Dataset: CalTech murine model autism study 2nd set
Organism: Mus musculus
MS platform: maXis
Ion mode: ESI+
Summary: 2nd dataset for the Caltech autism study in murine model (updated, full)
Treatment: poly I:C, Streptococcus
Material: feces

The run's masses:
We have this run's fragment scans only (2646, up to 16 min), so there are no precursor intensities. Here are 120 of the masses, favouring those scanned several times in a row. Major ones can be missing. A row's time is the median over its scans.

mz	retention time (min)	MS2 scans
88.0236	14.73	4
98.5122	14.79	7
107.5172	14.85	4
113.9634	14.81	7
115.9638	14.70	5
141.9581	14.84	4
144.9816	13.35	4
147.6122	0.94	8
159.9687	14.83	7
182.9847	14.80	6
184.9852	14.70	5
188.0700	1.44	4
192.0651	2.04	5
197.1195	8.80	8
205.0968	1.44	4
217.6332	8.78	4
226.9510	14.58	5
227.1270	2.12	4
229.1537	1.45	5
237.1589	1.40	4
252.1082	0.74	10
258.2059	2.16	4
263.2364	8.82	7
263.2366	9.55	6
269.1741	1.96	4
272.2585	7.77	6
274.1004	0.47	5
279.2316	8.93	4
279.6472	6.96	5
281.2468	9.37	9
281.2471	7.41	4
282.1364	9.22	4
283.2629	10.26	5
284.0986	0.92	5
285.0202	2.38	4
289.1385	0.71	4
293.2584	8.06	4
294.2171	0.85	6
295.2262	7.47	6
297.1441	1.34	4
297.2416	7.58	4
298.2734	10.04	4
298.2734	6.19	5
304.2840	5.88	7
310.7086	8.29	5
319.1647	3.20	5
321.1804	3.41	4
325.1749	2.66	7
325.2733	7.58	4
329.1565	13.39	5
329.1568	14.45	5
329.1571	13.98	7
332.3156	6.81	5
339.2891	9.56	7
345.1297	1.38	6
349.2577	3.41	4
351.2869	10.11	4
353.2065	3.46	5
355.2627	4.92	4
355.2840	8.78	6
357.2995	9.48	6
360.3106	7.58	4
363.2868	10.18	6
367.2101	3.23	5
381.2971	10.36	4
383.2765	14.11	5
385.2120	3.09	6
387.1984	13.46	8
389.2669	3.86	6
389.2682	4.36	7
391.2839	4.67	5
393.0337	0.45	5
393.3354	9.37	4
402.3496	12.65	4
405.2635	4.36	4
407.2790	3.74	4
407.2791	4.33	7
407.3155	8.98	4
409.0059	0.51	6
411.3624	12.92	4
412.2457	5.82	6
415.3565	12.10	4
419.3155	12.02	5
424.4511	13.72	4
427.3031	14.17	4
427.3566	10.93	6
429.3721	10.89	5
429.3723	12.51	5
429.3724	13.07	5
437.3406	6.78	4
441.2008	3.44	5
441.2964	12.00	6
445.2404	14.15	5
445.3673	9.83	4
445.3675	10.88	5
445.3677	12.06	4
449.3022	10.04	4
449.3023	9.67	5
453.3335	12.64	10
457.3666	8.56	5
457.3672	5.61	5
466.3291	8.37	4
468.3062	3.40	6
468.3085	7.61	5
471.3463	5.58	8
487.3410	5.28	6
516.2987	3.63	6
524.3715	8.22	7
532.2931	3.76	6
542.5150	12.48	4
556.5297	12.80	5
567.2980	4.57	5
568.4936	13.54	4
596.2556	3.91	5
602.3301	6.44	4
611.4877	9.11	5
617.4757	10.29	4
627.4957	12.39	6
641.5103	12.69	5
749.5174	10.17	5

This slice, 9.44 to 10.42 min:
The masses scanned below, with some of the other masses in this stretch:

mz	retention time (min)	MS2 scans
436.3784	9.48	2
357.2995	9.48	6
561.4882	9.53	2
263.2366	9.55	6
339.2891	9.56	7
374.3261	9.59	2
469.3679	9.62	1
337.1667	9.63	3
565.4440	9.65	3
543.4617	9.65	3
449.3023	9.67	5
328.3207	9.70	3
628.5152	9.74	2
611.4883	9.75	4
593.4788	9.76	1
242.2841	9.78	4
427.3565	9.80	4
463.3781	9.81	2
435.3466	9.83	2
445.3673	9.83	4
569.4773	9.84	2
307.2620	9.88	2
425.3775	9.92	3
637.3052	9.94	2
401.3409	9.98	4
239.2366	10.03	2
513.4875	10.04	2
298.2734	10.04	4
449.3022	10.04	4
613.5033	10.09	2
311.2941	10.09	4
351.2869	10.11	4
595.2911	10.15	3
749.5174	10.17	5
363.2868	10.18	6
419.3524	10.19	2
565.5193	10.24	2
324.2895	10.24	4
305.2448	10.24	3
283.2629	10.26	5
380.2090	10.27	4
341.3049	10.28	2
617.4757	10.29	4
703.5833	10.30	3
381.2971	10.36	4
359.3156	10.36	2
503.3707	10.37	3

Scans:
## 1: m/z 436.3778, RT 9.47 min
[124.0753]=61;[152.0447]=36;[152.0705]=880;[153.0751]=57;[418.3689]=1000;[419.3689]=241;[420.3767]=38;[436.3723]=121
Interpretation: Ranked ion formulas (unconfirmed): C27H50NO3+ 0.93. The first would be C27H49NO3 as [M+H]+. If C27H50NO3+: assigned product ions: 418.3689 C27H48NO2+, 152.0705 C8H10NO2+, 124.0753 C7H10NO+.

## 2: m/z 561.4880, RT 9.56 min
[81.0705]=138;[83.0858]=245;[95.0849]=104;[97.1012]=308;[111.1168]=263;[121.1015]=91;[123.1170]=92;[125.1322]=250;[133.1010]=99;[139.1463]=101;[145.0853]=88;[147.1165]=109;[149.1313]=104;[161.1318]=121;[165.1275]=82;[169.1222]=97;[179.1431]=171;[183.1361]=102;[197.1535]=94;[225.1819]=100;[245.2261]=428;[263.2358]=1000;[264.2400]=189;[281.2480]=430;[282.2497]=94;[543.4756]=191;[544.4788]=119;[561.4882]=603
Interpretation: The ion is C36H65O4+. Likely class: Fatty Acyls.
Assigned peaks: m/z 81.0705 C6H9+; m/z 83.0858 C6H11+; m/z 95.0849 C7H11+; m/z 97.1012 C7H13+; m/z 111.1168 C8H15+; m/z 121.1015 C9H13+; m/z 123.1170 C9H15+; m/z 125.1322 C9H17+; m/z 133.1010 C10H13+; m/z 145.0853 C7H13O3+; m/z 147.1165 C11H15+; m/z 149.1313 C11H17+; m/z 161.1318 C12H17+; m/z 165.1275 C11H17O+; m/z 169.1222 C10H17O2+; m/z 179.1431 C12H19O+; m/z 197.1535 C12H21O2+; m/z 245.2261 C18H29+; m/z 263.2358 C18H31O+; m/z 281.2480 C18H33O2+; m/z 543.4756 C36H63O3+ loss of H2O; m/z 561.4882 precursor

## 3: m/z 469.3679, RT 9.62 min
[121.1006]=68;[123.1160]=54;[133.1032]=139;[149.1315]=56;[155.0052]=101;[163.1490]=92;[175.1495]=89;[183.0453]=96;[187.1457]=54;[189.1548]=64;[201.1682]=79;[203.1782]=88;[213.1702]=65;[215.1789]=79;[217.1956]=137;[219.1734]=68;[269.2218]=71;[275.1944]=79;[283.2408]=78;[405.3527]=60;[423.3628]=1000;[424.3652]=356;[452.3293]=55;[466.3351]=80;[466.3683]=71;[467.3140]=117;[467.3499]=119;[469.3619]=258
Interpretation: Best ion formula, uncertain: C31H49O3+.
Assigned peaks: m/z 121.1006 C9H13+; m/z 123.1160 C9H15+; m/z 149.1315 C11H17+; m/z 203.1782 C15H23+; m/z 215.1789 C16H23+; m/z 217.1956 C16H25+; m/z 219.1734 C15H23O+; m/z 283.2408 C21H31+; m/z 405.3527 C30H45+ loss of CH2O2 + H2O; m/z 423.3628 C30H47O+ loss of CH2O2; m/z 469.3619 precursor

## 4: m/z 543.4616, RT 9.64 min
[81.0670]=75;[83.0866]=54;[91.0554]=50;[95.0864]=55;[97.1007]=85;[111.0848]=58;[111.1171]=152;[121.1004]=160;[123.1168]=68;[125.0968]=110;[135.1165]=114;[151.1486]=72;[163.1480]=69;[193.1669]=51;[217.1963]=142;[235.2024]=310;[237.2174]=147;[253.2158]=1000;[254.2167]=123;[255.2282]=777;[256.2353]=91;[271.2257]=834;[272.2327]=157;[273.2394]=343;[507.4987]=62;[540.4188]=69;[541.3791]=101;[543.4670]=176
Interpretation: Fragments with one fitting formula: 163.1480 C12H19+, 135.1165 C10H15+, 123.1168 C9H15+, 121.1004 C9H13+, 111.1171 C8H15+, 97.1007 C7H13+.

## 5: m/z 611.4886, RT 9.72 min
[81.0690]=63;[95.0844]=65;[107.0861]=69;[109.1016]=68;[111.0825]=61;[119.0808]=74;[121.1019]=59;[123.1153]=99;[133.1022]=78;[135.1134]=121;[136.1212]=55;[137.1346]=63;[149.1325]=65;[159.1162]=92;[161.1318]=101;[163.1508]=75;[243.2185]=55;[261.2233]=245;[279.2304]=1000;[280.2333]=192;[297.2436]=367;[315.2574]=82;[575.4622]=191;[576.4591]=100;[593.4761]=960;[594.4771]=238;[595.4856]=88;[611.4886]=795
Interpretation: Best ion formula, uncertain: C36H67O7+. This scan alone may not settle the call.
Assigned peaks: m/z 81.0690 C6H9+; m/z 95.0844 C7H11+; m/z 107.0861 C8H11+; m/z 109.1016 C8H13+; m/z 121.1019 C9H13+; m/z 149.1325 C11H17+; m/z 159.1162 C12H15+; m/z 161.1318 C12H17+; m/z 279.2304 C18H31O2+; m/z 593.4761 C36H65O6+ loss of H2O; m/z 611.4886 precursor

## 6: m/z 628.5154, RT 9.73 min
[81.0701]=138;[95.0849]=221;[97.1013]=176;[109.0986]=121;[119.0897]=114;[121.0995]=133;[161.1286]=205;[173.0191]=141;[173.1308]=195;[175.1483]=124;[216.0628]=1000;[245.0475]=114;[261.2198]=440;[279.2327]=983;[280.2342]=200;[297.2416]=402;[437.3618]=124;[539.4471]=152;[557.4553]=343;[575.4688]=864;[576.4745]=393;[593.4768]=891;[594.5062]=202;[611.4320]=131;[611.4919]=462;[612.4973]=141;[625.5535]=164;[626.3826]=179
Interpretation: Mass differences fit H2O + NH3 to 593.4768. Fragments with one fitting formula: 161.1286 C7H17N2O2+, 97.1013 C7H13+, 95.0849 C7H11+, 81.0701 C6H9+.

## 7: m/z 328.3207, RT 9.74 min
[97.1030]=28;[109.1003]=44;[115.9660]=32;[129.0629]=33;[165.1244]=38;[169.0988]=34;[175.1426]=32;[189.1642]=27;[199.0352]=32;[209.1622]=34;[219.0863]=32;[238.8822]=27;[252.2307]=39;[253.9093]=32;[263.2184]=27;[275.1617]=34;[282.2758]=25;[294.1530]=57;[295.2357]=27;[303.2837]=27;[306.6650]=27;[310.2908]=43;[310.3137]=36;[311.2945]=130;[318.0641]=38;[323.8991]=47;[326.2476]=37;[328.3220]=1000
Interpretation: The ion is C20H42NO2+.

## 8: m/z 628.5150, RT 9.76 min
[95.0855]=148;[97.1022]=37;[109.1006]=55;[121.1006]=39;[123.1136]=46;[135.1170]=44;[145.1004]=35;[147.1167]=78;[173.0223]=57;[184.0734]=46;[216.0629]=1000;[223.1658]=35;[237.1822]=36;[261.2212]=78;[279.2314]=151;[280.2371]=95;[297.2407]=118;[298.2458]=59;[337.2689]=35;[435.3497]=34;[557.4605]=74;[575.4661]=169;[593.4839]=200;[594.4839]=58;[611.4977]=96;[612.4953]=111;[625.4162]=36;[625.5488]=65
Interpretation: Best ion formula, uncertain: C36H70NO7+.
Assigned peaks: m/z 95.0855 C7H11+; m/z 109.1006 C8H13+; m/z 135.1170 C10H15+; m/z 147.1167 C11H15+; m/z 216.0629 C9H12O6+•; m/z 261.2212 C18H29O+; m/z 279.2314 C18H31O2+; m/z 297.2407 C18H33O3+; m/z 575.4661 C36H63O5+ loss of 2 H2O + NH3

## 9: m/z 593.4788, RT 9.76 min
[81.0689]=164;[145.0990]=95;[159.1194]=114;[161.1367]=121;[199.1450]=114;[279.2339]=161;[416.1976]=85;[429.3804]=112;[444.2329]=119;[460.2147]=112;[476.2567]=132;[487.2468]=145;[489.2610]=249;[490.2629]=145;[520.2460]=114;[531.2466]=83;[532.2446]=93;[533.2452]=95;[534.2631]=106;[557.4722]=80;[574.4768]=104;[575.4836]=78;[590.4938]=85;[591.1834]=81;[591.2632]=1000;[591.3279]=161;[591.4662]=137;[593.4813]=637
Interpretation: Best ion formula, uncertain: C36H65O6+. This ion alone may not settle the call.

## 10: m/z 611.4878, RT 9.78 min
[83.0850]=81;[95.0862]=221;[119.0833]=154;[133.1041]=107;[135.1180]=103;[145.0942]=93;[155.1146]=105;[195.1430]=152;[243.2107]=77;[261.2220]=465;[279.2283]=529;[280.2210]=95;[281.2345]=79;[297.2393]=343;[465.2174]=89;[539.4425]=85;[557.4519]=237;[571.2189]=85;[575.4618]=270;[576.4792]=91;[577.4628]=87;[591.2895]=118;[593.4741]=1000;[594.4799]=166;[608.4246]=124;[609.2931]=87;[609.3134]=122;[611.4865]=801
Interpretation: Best ion formula, uncertain: C36H67O7+.

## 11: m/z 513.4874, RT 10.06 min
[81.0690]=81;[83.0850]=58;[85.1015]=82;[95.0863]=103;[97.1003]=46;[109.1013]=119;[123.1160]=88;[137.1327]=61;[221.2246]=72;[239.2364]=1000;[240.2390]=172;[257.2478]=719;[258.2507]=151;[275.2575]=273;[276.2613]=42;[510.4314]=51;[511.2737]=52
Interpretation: The ion is C32H65O4+. Likely class: Fatty Acyls.
Assigned peaks: m/z 81.0690 C6H9+; m/z 83.0850 C6H11+; m/z 85.1015 C6H13+; m/z 95.0863 C7H11+; m/z 97.1003 C7H13+; m/z 109.1013 C8H13+; m/z 123.1160 C9H15+; m/z 137.1327 C10H17+; m/z 239.2364 C16H31O+; m/z 257.2478 C16H33O2+; m/z 275.2575 C16H35O3+

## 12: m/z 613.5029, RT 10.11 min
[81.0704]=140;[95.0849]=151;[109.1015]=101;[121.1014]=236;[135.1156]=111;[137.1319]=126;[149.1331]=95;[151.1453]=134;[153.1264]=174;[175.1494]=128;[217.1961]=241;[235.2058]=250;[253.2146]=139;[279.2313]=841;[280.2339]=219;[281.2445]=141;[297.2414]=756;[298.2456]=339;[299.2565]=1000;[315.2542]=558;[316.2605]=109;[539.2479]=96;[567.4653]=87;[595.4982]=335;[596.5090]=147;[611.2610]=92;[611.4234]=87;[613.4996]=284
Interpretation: Best ion formula, uncertain: C36H69O7+.
Assigned peaks: m/z 81.0704 C6H9+; m/z 95.0849 C7H11+; m/z 109.1015 C8H13+; m/z 121.1014 C9H13+; m/z 135.1156 C10H15+; m/z 137.1319 C10H17+; m/z 149.1331 C11H17+; m/z 153.1264 C10H17O+; m/z 235.2058 C16H27O+; m/z 279.2313 C18H31O2+; m/z 297.2414 C18H33O3+; m/z 299.2565 C18H35O3+; m/z 613.4996 precursor

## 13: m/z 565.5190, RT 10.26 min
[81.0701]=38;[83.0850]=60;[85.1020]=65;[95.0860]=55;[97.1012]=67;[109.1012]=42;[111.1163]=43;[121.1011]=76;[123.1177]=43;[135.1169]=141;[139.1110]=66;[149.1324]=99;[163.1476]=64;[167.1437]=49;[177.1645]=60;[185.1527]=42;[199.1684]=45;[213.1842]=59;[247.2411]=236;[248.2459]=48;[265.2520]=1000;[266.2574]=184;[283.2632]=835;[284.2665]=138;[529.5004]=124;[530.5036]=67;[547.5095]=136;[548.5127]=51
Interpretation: The ion is C36H69O4+. Likely class: Fatty Acyls.
Assigned peaks: m/z 83.0850 C6H11+; m/z 85.1020 C6H13+; m/z 95.0860 C7H11+; m/z 97.1012 C7H13+; m/z 109.1012 C8H13+; m/z 111.1163 C8H15+; m/z 121.1011 C9H13+; m/z 135.1169 C10H15+; m/z 139.1110 C9H15O+; m/z 149.1324 C11H17+; m/z 163.1476 C12H19+; m/z 167.1437 C11H19O+; m/z 177.1645 C13H21+; m/z 185.1527 C11H21O2+; m/z 199.1684 C12H23O2+; m/z 213.1842 C13H25O2+; m/z 247.2411 C18H31+; m/z 265.2520 C18H33O+; m/z 283.2632 C18H35O2+; m/z 547.5095 C36H67O3+ loss of H2O

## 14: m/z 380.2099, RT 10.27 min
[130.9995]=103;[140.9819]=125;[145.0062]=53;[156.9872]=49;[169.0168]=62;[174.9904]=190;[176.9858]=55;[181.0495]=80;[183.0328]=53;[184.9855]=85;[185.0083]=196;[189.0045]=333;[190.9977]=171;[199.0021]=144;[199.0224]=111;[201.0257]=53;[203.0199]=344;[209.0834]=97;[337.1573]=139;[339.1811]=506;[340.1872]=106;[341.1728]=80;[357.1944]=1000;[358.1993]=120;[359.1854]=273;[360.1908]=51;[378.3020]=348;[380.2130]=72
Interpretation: Reads as metal adduct ion.

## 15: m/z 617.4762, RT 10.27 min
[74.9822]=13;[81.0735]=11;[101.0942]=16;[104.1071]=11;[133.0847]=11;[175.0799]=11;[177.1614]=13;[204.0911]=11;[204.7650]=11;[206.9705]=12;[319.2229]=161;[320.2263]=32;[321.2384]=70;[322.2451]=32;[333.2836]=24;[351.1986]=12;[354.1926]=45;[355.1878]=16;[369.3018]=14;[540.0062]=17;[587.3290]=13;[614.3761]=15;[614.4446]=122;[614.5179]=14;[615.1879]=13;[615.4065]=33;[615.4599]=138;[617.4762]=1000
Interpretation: Best ion formula, uncertain: C36H66NaO6+. This scan alone may not settle the call.

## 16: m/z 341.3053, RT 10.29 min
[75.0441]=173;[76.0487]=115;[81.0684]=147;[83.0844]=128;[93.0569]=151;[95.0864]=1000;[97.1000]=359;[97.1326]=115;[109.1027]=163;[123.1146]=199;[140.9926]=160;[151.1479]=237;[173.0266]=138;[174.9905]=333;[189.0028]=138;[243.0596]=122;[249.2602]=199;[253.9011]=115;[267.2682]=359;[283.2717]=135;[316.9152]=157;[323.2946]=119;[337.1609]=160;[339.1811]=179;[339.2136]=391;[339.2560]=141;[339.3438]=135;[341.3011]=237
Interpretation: Best ion formula, uncertain: C21H41O3+. Some main peaks are unassigned, so the spectrum may be mixed.

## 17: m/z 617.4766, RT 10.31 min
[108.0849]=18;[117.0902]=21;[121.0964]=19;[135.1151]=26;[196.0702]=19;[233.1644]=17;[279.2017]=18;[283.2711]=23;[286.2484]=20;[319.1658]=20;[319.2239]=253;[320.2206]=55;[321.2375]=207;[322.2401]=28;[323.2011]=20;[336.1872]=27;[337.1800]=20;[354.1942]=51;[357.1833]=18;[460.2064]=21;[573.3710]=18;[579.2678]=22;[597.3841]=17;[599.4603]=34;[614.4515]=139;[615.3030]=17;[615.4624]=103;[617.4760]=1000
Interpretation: Best ion formula, uncertain: C36H66NaO6+. This scan alone may not settle the call.

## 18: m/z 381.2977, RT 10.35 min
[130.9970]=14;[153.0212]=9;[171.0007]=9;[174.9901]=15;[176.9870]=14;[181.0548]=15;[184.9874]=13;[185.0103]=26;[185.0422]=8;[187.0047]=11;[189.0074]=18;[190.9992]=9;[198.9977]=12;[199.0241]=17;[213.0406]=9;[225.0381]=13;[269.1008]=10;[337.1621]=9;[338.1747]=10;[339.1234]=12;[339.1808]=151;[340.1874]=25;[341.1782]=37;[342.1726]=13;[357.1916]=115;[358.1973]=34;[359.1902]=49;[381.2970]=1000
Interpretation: The ion is C21H42NaO4+. This ion alone may not settle the call.

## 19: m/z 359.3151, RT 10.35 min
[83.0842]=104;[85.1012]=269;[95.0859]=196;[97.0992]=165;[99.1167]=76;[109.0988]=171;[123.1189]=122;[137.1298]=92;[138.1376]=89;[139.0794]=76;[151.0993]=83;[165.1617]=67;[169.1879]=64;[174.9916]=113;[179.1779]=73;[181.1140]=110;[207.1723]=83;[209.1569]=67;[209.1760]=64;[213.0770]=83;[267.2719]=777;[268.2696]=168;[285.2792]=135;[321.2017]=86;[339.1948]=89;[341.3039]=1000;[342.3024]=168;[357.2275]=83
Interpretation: The ion is C21H43O4+. This scan alone may not settle the call.

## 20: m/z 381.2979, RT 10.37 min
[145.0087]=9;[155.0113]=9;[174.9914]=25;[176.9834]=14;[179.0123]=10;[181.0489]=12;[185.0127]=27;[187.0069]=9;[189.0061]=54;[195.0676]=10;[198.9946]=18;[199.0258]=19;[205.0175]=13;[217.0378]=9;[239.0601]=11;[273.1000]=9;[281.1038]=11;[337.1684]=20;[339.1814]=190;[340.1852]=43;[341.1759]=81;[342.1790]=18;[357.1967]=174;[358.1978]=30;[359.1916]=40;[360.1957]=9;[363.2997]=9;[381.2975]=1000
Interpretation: Best ion formula, uncertain: C21H42NaO4+. This ion alone may not settle the call.

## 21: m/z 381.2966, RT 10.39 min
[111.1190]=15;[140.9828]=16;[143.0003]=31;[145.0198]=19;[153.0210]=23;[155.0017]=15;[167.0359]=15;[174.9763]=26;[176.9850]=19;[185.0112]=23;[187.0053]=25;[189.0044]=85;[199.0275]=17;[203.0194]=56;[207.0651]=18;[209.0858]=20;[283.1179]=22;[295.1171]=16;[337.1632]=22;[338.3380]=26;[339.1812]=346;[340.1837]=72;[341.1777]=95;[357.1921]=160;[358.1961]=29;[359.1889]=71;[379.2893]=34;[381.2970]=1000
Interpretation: The ion is C21H42NaO4+. This ion alone may not settle the call.

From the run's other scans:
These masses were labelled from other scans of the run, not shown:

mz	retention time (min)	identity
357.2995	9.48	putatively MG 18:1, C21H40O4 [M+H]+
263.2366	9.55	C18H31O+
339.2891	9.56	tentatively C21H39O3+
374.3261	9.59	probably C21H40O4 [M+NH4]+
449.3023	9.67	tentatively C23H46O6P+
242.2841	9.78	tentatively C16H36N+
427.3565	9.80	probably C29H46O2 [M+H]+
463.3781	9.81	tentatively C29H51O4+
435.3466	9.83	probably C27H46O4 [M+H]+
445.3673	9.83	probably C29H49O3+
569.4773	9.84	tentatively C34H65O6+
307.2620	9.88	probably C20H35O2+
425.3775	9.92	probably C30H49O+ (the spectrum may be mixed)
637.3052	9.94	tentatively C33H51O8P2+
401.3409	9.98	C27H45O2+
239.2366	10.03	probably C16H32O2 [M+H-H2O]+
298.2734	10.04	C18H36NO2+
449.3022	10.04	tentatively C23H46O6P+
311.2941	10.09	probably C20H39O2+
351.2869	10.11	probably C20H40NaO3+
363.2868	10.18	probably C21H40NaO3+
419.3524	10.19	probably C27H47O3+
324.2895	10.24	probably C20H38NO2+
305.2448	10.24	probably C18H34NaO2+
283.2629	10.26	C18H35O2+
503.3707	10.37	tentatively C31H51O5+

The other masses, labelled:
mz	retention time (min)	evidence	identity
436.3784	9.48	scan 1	unassigned
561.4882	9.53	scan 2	C36H65O4+
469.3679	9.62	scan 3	tentatively C31H49O3+
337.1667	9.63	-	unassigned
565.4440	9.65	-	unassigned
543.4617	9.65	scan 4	unassigned
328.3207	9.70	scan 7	probably C20H42NO2+
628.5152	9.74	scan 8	tentatively C36H70NO7+
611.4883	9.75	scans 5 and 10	tentatively C36H67O7+
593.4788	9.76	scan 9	tentatively C36H65O6+
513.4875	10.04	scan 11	C32H65O4+
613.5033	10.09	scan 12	tentatively C36H69O7+
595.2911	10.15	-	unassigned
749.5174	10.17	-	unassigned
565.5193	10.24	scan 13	C36H69O4+
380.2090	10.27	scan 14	probably a metal adduct ion
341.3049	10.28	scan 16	tentatively C21H41O3+ (the spectrum may be mixed)
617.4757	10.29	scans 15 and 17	tentatively C36H66NaO6+
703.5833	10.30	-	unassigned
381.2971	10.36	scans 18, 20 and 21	probably C21H42NaO4+
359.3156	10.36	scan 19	probably C21H43O4+